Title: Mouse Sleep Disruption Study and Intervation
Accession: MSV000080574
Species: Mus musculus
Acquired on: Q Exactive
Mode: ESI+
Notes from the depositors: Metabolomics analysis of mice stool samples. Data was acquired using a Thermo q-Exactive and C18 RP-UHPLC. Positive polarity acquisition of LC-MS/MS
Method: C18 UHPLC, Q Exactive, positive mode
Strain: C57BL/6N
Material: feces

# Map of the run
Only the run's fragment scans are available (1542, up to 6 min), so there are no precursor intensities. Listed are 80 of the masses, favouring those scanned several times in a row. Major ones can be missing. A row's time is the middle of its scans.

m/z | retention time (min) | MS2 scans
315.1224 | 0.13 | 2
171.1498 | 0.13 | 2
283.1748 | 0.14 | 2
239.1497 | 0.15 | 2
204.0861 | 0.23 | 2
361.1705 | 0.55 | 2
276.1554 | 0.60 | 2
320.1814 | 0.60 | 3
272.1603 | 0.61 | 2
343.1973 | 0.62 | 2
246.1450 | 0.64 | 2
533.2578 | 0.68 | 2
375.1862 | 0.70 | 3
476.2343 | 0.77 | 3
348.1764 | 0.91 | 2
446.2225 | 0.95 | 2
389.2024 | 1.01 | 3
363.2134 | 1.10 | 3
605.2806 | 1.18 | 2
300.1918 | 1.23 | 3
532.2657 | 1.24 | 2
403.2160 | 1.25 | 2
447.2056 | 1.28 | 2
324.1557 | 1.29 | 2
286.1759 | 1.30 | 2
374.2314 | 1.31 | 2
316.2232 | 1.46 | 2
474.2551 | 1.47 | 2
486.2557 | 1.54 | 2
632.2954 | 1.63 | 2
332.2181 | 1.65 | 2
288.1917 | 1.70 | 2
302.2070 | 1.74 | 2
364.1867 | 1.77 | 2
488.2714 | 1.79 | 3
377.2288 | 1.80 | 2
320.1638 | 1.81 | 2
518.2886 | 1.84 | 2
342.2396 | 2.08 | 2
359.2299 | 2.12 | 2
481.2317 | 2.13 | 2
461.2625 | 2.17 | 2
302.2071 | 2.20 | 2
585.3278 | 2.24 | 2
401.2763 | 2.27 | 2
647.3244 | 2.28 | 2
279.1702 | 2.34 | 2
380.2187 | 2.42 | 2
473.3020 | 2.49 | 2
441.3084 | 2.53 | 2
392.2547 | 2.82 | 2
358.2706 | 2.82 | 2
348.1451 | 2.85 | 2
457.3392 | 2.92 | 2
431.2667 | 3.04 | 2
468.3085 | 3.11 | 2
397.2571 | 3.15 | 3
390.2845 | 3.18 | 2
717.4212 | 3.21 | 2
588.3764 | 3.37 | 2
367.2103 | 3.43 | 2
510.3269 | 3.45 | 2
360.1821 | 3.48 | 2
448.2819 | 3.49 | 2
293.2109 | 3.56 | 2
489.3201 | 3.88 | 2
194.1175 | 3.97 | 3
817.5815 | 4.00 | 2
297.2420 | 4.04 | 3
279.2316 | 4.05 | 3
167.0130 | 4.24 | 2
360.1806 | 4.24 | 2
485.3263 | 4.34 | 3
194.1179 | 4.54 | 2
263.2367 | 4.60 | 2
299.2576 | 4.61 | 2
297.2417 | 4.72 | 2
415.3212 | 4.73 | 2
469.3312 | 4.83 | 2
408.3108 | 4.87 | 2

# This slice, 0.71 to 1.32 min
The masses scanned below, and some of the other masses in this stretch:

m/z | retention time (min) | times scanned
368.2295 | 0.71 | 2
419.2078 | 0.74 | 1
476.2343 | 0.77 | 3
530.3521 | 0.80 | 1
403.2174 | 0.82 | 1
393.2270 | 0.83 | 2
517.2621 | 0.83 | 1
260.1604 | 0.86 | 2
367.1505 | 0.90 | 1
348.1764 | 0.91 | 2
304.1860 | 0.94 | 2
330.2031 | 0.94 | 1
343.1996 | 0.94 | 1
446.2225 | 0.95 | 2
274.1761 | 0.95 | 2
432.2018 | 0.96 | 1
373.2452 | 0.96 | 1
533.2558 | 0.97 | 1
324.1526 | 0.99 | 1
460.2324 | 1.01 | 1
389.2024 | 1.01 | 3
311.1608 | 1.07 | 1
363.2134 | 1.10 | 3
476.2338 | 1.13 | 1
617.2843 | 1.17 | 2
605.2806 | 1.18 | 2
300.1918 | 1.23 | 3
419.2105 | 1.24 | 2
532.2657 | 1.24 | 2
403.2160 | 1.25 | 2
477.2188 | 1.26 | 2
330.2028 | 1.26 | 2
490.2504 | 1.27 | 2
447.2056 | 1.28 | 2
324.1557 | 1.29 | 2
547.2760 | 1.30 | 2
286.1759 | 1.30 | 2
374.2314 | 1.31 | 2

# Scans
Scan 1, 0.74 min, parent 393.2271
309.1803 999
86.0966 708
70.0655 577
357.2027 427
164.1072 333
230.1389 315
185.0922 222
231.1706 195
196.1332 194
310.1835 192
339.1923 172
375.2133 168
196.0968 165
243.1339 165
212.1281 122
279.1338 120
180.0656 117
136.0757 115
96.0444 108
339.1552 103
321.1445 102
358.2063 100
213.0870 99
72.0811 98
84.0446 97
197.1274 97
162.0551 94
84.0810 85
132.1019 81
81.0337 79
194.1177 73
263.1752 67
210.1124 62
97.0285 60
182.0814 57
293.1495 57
By mass alone: 86.0966 C5H12N+, 84.0810 C5H10N+, 84.0446 C4H6NO+, 81.0337 C5H5O+, 72.0811 C4H10N+, 70.0655 C4H8N+.

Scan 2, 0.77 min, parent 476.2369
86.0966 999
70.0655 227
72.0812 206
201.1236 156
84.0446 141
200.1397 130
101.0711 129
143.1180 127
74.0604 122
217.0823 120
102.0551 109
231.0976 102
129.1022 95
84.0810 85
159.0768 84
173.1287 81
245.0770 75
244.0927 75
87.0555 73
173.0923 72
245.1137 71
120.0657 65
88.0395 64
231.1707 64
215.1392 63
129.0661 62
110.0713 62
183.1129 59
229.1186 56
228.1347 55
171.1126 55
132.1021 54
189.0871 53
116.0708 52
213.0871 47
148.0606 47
Ion formula probably C19H34N5O9+. A better scan would help confirm this. Estimated probability 0.72.
Peak formulas, by exact mass:
245.1137 = C10H17N2O5+
245.0770 = C9H13N2O6+
244.0927 = C9H14N3O5+
231.1707 = C11H23N2O3+
231.0976 = C9H15N2O5+
229.1186 = C10H17N2O4+
228.1347 = C10H18N3O3+
217.0823 = C8H13N2O5+
215.1392 = C10H19N2O3+
213.0871 = C9H13N2O4+
201.1236 = C9H17N2O3+
200.1397 = C9H18N3O2+
189.0871 = C7H13N2O4+
183.1129 = C9H15N2O2+
173.1287 = C8H17N2O2+
173.0923 = C7H13N2O3+
171.1126 = C8H15N2O2+
159.0768 = C6H11N2O3+
148.0606 = C5H10NO4+
143.1180 = C7H15N2O+
132.1021 = C6H14NO2+
129.0661 = C5H9N2O2+
116.0708 = C5H10NO2+
110.0713 = C5H8N3+
102.0551 = C4H8NO2+
101.0711 = C4H9N2O+
88.0395 = C3H6NO2+
87.0555 = C3H7N2O+
86.0966 = C5H12N+
84.0810 = C5H10N+
84.0446 = C4H6NO+
74.0604 = C3H8NO+
72.0812 = C4H10N+
70.0655 = C4H8N+

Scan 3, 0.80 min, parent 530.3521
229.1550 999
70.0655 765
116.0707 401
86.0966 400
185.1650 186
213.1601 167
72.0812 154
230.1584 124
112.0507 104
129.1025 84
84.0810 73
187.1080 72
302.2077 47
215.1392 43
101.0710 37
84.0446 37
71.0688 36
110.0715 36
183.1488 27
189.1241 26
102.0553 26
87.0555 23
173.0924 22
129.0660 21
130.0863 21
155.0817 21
By mass alone: 116.0707 C5H10NO2+, 112.0507 C4H6N3O+, 86.0966 C5H12N+, 84.0810 C5H10N+, 72.0812 C4H10N+, 70.0655 C4H8N+.

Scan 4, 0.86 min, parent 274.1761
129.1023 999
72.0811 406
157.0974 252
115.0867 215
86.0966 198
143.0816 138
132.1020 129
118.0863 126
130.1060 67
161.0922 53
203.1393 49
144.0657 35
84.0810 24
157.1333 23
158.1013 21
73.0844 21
Tentatively Gly-Val-Val, CC(C)C(NC(=O)C(NC(=O)CN)C(C)C)C(=O)O or a related isomer (C12H23N3O4, [M+H]+). Estimated probability 0.55.
Peak formulas, by exact mass:
203.1393 = C9H19N2O3+
161.0922 = C6H13N2O3+
157.0974 = C7H13N2O2+
143.0816 = C6H11N2O2+
132.1020 = C6H14NO2+
118.0863 = C5H12NO2+
115.0867 = C5H11N2O+
86.0966 = C5H12N+
72.0811 = C4H10N+

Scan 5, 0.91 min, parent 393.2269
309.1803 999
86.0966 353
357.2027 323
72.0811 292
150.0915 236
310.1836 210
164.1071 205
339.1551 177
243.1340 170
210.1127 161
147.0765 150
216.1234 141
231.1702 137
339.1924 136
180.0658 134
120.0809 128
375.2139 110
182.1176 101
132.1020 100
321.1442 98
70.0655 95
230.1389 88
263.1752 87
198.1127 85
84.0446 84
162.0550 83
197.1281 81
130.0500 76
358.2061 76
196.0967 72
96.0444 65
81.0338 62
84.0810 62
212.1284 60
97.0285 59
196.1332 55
By mass alone: 147.0765 C5H11N2O3+, 130.0500 C5H8NO3+, 97.0285 C5H5O2+, 86.0966 C5H12N+, 84.0810 C5H10N+, 84.0446 C4H6NO+, 81.0338 C5H5O+, 72.0811 C4H10N+, 70.0655 C4H8N+.

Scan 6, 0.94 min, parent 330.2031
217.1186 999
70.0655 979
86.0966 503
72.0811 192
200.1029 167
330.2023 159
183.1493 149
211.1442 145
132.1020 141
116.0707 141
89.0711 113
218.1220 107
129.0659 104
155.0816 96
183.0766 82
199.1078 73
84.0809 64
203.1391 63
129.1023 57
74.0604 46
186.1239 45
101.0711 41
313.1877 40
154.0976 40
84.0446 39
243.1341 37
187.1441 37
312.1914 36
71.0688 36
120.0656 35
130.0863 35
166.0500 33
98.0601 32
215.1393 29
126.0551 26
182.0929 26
Tentatively Ile-Pro-Thr, CCC(C)C(N)C(=O)N1CCCC1C(=O)NC(C(=O)O)C(C)O or a related isomer (C15H27N3O5, [M+H]+). Estimated probability 0.58. Likely class: Carboxylic acids and derivatives.
Peak formulas, by exact mass:
330.2023 = C15H28N3O5+ precursor
217.1186 = C9H17N2O4+
211.1442 = C11H19N2O2+
203.1391 = C9H19N2O3+
200.1029 = C8H14N3O3+
199.1078 = C9H15N2O3+
186.1239 = C8H16N3O2+
183.1493 = C10H19N2O+
183.0766 = C8H11N2O3+
155.0816 = C7H11N2O2+
154.0976 = C7H12N3O+
132.1020 = C6H14NO2+
129.0659 = C5H9N2O2+
116.0707 = C5H10NO2+
101.0711 = C4H9N2O+
89.0711 = C3H9N2O+
86.0966 = C5H12N+
84.0809 = C5H10N+
74.0604 = C3H8NO+
72.0811 = C4H10N+
70.0655 = C4H8N+

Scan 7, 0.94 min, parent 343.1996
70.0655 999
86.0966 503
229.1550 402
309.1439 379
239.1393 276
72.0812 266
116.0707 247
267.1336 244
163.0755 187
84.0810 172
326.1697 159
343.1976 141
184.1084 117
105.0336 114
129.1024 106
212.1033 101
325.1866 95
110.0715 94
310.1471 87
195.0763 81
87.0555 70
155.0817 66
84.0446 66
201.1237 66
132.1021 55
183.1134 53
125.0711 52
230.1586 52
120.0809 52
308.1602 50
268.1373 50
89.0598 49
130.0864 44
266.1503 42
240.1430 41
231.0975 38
Tentatively Asn-Pro-Ile, CCC(C)C(NC(=O)C1CCCN1C(=O)C(N)CC(N)=O)C(=O)O or a related isomer (C15H26N4O5, [M+H]+). Estimated probability 0.52.
Peak formulas, by exact mass:
343.1976 = C15H27N4O5+ precursor
326.1697 = C15H24N3O5+
325.1866 = C15H25N4O4+
308.1602 = C15H22N3O4+
267.1336 = C13H19N2O4+
266.1503 = C13H20N3O3+
239.1393 = C12H19N2O3+
229.1550 = C11H21N2O3+
212.1033 = C9H14N3O3+
201.1237 = C9H17N2O3+
195.0763 = C9H11N2O3+
184.1084 = C8H14N3O2+
183.1134 = C9H15N2O2+
163.0755 = C10H11O2+
155.0817 = C7H11N2O2+
132.1021 = C6H14NO2+
130.0864 = C6H12NO2+
125.0711 = C6H9N2O+
116.0707 = C5H10NO2+
110.0715 = C5H8N3+
105.0336 = C7H5O+
89.0598 = C4H9O2+
87.0555 = C3H7N2O+
86.0966 = C5H12N+
84.0810 = C5H10N+
84.0446 = C4H6NO+
72.0812 = C4H10N+
70.0655 = C4H8N+
Structure candidates for C15H26N4O5 [M+H]+, most likely first:
14% Asn-Pro-Ile, CCC(C)C(NC(=O)C1CCCN1C(=O)C(N)CC(N)=O)C(=O)O
8% Asn-Pro-Leu, CC(C)CC(NC(=O)C1CCCN1C(=O)C(N)CC(N)=O)C(=O)O
78% other

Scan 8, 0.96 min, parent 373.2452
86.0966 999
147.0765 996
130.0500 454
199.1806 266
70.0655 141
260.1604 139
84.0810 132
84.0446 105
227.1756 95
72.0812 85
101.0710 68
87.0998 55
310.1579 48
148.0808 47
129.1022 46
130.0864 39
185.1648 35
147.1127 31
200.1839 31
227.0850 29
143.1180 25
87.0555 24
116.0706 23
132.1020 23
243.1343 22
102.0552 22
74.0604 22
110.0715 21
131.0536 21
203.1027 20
Tentatively Ile-Ile-Gln, CCC(C)C(N)C(=O)NC(C(=O)NC(CCC(N)=O)C(=O)O)C(C)CC or a related isomer (C17H32N4O5, [M+H]+). Estimated probability 0.52.
Peak formulas, by exact mass:
260.1604 = C11H22N3O4+
227.1756 = C12H23N2O2+
199.1806 = C11H23N2O+
147.0765 = C5H11N2O3+
130.0500 = C5H8NO3+
101.0710 = C4H9N2O+
86.0966 = C5H12N+
84.0810 = C5H10N+
84.0446 = C4H6NO+
72.0812 = C4H10N+
70.0655 = C4H8N+
Structure candidates for C17H32N4O5 [M+H]+, most likely first:
12% Ile-Ile-Gln, CCC(C)C(N)C(=O)NC(C(=O)NC(CCC(N)=O)C(=O)O)C(C)CC
4% Ile-Leu-Gln, CCC(C)C(N)C(=O)NC(CC(C)C)C(=O)NC(CCC(N)=O)C(=O)O
3% Leu-Leu-Gln, CC(C)CC(N)C(=O)NC(CC(C)C)C(=O)NC(CCC(N)=O)C(=O)O
81% other

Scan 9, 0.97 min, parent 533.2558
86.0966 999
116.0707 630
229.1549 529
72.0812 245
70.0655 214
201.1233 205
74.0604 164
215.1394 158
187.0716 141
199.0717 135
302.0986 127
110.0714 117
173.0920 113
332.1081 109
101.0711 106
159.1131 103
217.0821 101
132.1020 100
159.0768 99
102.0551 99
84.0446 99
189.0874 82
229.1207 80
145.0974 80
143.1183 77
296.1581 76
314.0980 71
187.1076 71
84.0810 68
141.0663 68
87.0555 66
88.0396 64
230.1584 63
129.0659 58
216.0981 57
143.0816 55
By mass alone: 173.0920 C7H13N2O3+, 159.1131 C7H15N2O2+, 159.0768 C6H11N2O3+, 145.0974 C6H13N2O2+, 143.1183 C7H15N2O+, 143.0816 C6H11N2O2+, 141.0663 C6H9N2O2+, 129.0659 C5H9N2O2+, 116.0707 C5H10NO2+, 102.0551 C4H8NO2+, 101.0711 C4H9N2O+, 88.0396 C3H6NO2+, 87.0555 C3H7N2O+, 86.0966 C5H12N+, 84.0810 C5H10N+, 84.0446 C4H6NO+, 74.0604 C3H8NO+, 72.0812 C4H10N+, 70.0655 C4H8N+. Formula candidates: C20H41N2O14+, score 0.33.

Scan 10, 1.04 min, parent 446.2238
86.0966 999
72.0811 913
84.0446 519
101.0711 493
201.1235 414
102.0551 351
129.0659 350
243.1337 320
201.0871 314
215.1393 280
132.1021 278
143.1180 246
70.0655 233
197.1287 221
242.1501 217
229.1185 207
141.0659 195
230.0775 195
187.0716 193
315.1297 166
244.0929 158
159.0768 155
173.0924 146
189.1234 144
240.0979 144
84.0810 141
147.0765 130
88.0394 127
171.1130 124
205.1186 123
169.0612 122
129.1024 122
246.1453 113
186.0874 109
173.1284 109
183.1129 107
Ion formula probably C18H32N5O8+. This ion alone may not settle the call. Estimated probability 0.54.
Peak formulas, by exact mass:
315.1297 = C12H19N4O6+
246.1453 = C10H20N3O4+
244.0929 = C9H14N3O5+
243.1337 = C11H19N2O4+
242.1501 = C11H20N3O3+
240.0979 = C10H14N3O4+
230.0775 = C8H12N3O5+
229.1185 = C10H17N2O4+
215.1393 = C10H19N2O3+
205.1186 = C8H17N2O4+
201.1235 = C9H17N2O3+
201.0871 = C8H13N2O4+
197.1287 = C10H17N2O2+
189.1234 = C8H17N2O3+
187.0716 = C7H11N2O4+
186.0874 = C7H12N3O3+
183.1129 = C9H15N2O2+
173.1284 = C8H17N2O2+
173.0924 = C7H13N2O3+
171.1130 = C8H15N2O2+
169.0612 = C7H9N2O3+
159.0768 = C6H11N2O3+
147.0765 = C5H11N2O3+
143.1180 = C7H15N2O+
141.0659 = C6H9N2O2+
132.1021 = C6H14NO2+
129.0659 = C5H9N2O2+
102.0551 = C4H8NO2+
101.0711 = C4H9N2O+
88.0394 = C3H6NO2+
86.0966 = C5H12N+
84.0810 = C5H10N+
84.0446 = C4H6NO+
72.0811 = C4H10N+
70.0655 = C4H8N+

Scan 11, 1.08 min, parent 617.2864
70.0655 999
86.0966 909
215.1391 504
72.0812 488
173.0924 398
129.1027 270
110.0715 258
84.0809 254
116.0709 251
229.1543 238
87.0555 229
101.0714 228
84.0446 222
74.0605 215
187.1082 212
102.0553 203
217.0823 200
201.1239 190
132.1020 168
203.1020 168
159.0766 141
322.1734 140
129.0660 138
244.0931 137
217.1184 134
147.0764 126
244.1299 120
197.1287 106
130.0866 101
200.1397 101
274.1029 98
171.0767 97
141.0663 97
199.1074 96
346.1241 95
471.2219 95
By mass alone: 173.0924 C7H13N2O3+, 171.0767 C7H11N2O3+, 159.0766 C6H11N2O3+, 147.0764 C5H11N2O3+, 141.0663 C6H9N2O2+, 130.0866 C6H12NO2+, 129.0660 C5H9N2O2+, 116.0709 C5H10NO2+, 102.0553 C4H8NO2+, 101.0714 C4H9N2O+, 87.0555 C3H7N2O+, 86.0966 C5H12N+, 84.0809 C5H10N+, 84.0446 C4H6NO+, 74.0605 C3H8NO+, 72.0812 C4H10N+, 70.0655 C4H8N+. Formula candidates: C23H45N4O15+, score 0.11.

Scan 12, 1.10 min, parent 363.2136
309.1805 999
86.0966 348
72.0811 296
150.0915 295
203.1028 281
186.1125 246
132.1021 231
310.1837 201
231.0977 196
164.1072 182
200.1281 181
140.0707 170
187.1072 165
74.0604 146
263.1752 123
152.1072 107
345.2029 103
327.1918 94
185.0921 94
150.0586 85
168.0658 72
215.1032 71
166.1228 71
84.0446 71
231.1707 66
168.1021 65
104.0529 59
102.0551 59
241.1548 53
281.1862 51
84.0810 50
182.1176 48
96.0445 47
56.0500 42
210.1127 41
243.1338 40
C16H31N2O7+; most likely C16H30N2O7 as [M+H]+. No structure assigned. Estimated probability 0.82.
Peak formulas, by exact mass:
345.2029 = C16H29N2O6+
327.1918 = C16H27N2O5+
309.1805 = C16H25N2O4+
281.1862 = C15H25N2O3+
263.1752 = C15H23N2O2+
241.1548 = C12H21N2O3+
231.1707 = C11H23N2O3+
231.0977 = C9H15N2O5+
215.1032 = C9H15N2O4+
203.1028 = C8H15N2O4+
200.1281 = C10H18NO3+
187.1072 = C8H15N2O3+
186.1125 = C9H16NO3+
185.0921 = C8H13N2O3+
182.1176 = C10H16NO2+
168.1021 = C9H14NO2+
168.0658 = C8H10NO3+
166.1228 = C10H16NO+
164.1072 = C10H14NO+
152.1072 = C9H14NO+
150.0915 = C9H12NO+
140.0707 = C7H10NO2+
132.1021 = C6H14NO2+
102.0551 = C4H8NO2+
96.0445 = C5H6NO+
86.0966 = C5H12N+
84.0810 = C5H10N+
84.0446 = C4H6NO+
74.0604 = C3H8NO+
72.0811 = C4H10N+
56.0500 = C3H6N+

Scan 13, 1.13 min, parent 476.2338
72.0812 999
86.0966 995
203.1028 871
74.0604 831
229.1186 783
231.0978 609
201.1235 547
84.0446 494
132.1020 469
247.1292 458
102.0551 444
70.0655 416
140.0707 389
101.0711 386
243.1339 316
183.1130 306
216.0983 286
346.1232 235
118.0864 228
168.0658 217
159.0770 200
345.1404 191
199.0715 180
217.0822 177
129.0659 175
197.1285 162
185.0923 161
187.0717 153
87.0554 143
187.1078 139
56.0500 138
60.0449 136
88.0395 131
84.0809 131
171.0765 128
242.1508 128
Ion formula probably C19H34N5O9+. Estimated probability 0.53.
Peak formulas, by exact mass:
346.1232 = C13H20N3O8+
345.1404 = C13H21N4O7+
247.1292 = C10H19N2O5+
243.1339 = C11H19N2O4+
242.1508 = C11H20N3O3+
231.0978 = C9H15N2O5+
229.1186 = C10H17N2O4+
217.0822 = C8H13N2O5+
216.0983 = C8H14N3O4+
203.1028 = C8H15N2O4+
201.1235 = C9H17N2O3+
199.0715 = C8H11N2O4+
197.1285 = C10H17N2O2+
187.1078 = C8H15N2O3+
187.0717 = C7H11N2O4+
185.0923 = C8H13N2O3+
183.1130 = C9H15N2O2+
171.0765 = C7H11N2O3+
168.0658 = C8H10NO3+
159.0770 = C6H11N2O3+
140.0707 = C7H10NO2+
132.1020 = C6H14NO2+
129.0659 = C5H9N2O2+
118.0864 = C5H12NO2+
102.0551 = C4H8NO2+
101.0711 = C4H9N2O+
88.0395 = C3H6NO2+
87.0554 = C3H7N2O+
86.0966 = C5H12N+
84.0809 = C5H10N+
84.0446 = C4H6NO+
74.0604 = C3H8NO+
72.0812 = C4H10N+
70.0655 = C4H8N+
60.0449 = C2H6NO+
56.0500 = C3H6N+

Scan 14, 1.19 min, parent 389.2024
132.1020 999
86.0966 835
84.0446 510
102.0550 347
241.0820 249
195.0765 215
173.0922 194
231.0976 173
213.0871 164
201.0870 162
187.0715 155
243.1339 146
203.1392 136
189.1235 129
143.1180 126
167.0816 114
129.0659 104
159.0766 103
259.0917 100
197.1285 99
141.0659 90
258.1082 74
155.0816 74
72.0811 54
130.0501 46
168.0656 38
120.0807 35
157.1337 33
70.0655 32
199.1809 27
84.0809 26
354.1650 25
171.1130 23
C16H29N4O7+; most likely C16H28N4O7 as [M+H]+. No structure assigned. A better scan would help confirm this. Estimated probability 0.75.
Peak formulas, by exact mass:
259.0917 = C10H15N2O6+
258.1082 = C10H16N3O5+
243.1339 = C11H19N2O4+
241.0820 = C10H13N2O5+
231.0976 = C9H15N2O5+
213.0871 = C9H13N2O4+
203.1392 = C9H19N2O3+
201.0870 = C8H13N2O4+
197.1285 = C10H17N2O2+
195.0765 = C9H11N2O3+
189.1235 = C8H17N2O3+
187.0715 = C7H11N2O4+
173.0922 = C7H13N2O3+
167.0816 = C8H11N2O2+
159.0766 = C6H11N2O3+
155.0816 = C7H11N2O2+
143.1180 = C7H15N2O+
141.0659 = C6H9N2O2+
132.1020 = C6H14NO2+
130.0501 = C5H8NO3+
129.0659 = C5H9N2O2+
102.0550 = C4H8NO2+
86.0966 = C5H12N+
84.0446 = C4H6NO+
72.0811 = C4H10N+

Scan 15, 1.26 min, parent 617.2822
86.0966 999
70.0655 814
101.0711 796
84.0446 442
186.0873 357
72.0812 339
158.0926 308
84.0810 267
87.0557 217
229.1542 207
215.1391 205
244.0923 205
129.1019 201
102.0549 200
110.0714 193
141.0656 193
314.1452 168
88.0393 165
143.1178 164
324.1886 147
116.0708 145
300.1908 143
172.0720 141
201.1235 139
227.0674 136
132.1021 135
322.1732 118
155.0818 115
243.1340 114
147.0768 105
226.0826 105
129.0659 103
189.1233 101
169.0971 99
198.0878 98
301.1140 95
By mass alone: 158.0926 C6H12N3O2+, 155.0818 C7H11N2O2+, 147.0768 C5H11N2O3+, 141.0656 C6H9N2O2+, 129.0659 C5H9N2O2+, 116.0708 C5H10NO2+, 110.0714 C5H8N3+, 102.0549 C4H8NO2+, 101.0711 C4H9N2O+, 88.0393 C3H6NO2+, 87.0557 C3H7N2O+, 86.0966 C5H12N+, 84.0810 C5H10N+, 84.0446 C4H6NO+, 72.0812 C4H10N+, 70.0655 C4H8N+.

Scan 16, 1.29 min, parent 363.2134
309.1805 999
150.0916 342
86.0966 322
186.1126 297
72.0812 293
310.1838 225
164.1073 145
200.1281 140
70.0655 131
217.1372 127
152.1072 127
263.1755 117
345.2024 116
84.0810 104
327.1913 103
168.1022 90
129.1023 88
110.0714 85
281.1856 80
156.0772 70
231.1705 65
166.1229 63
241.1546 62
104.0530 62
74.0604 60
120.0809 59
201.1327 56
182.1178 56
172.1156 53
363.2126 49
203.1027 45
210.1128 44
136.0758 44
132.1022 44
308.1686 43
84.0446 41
C16H31N2O7+; most likely C16H30N2O7 as [M+H]+. No structure assigned. Estimated probability 0.82.
Peak formulas, by exact mass:
363.2126 = C16H31N2O7+ precursor
345.2024 = C16H29N2O6+
327.1913 = C16H27N2O5+
309.1805 = C16H25N2O4+
281.1856 = C15H25N2O3+
263.1755 = C15H23N2O2+
241.1546 = C12H21N2O3+
231.1705 = C11H23N2O3+
203.1027 = C8H15N2O4+
200.1281 = C10H18NO3+
186.1126 = C9H16NO3+
182.1178 = C10H16NO2+
168.1022 = C9H14NO2+
166.1229 = C10H16NO+
164.1073 = C10H14NO+
152.1072 = C9H14NO+
150.0916 = C9H12NO+
136.0758 = C8H10NO+
132.1022 = C6H14NO2+
86.0966 = C5H12N+
84.0810 = C5H10N+
84.0446 = C4H6NO+
74.0604 = C3H8NO+
72.0812 = C4H10N+
70.0655 = C4H8N+

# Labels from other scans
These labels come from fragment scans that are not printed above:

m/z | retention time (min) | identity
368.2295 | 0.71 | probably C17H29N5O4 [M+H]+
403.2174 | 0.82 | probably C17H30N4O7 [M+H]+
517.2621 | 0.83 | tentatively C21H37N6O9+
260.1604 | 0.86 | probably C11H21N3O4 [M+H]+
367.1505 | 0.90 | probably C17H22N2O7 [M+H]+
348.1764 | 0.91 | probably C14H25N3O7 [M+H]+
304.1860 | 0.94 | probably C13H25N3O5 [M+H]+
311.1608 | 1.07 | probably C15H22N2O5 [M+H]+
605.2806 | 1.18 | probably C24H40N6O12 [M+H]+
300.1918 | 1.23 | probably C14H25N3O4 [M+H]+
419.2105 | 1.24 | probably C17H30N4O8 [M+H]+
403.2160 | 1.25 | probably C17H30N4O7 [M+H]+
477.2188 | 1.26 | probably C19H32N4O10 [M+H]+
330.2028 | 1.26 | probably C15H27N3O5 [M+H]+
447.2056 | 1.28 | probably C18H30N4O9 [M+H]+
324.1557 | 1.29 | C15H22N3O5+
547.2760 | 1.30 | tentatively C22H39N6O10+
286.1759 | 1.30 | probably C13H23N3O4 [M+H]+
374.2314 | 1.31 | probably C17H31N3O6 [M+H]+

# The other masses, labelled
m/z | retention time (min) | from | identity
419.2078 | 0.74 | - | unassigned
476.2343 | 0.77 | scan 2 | tentatively C19H34N5O9+
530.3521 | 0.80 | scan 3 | unassigned
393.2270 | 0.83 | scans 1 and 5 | unassigned
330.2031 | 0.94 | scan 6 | tentatively Ile-Pro-Thr or an isomer, C15H27N3O5 [M+H]+
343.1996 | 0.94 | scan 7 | tentatively Asn-Pro-Ile or an isomer, C15H26N4O5 [M+H]+
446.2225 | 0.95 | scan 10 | tentatively C18H32N5O8+
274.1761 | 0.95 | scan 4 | tentatively Gly-Val-Val or an isomer, C12H23N3O4 [M+H]+
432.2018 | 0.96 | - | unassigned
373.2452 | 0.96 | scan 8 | tentatively Ile-Ile-Gln or an isomer, C17H32N4O5 [M+H]+
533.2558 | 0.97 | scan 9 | unassigned
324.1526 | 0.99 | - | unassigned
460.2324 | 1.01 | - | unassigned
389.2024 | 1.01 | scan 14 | probably C16H28N4O7 [M+H]+
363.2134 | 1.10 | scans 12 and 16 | probably C16H30N2O7 [M+H]+
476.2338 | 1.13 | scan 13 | tentatively C19H34N5O9+
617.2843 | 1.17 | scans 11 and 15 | unassigned
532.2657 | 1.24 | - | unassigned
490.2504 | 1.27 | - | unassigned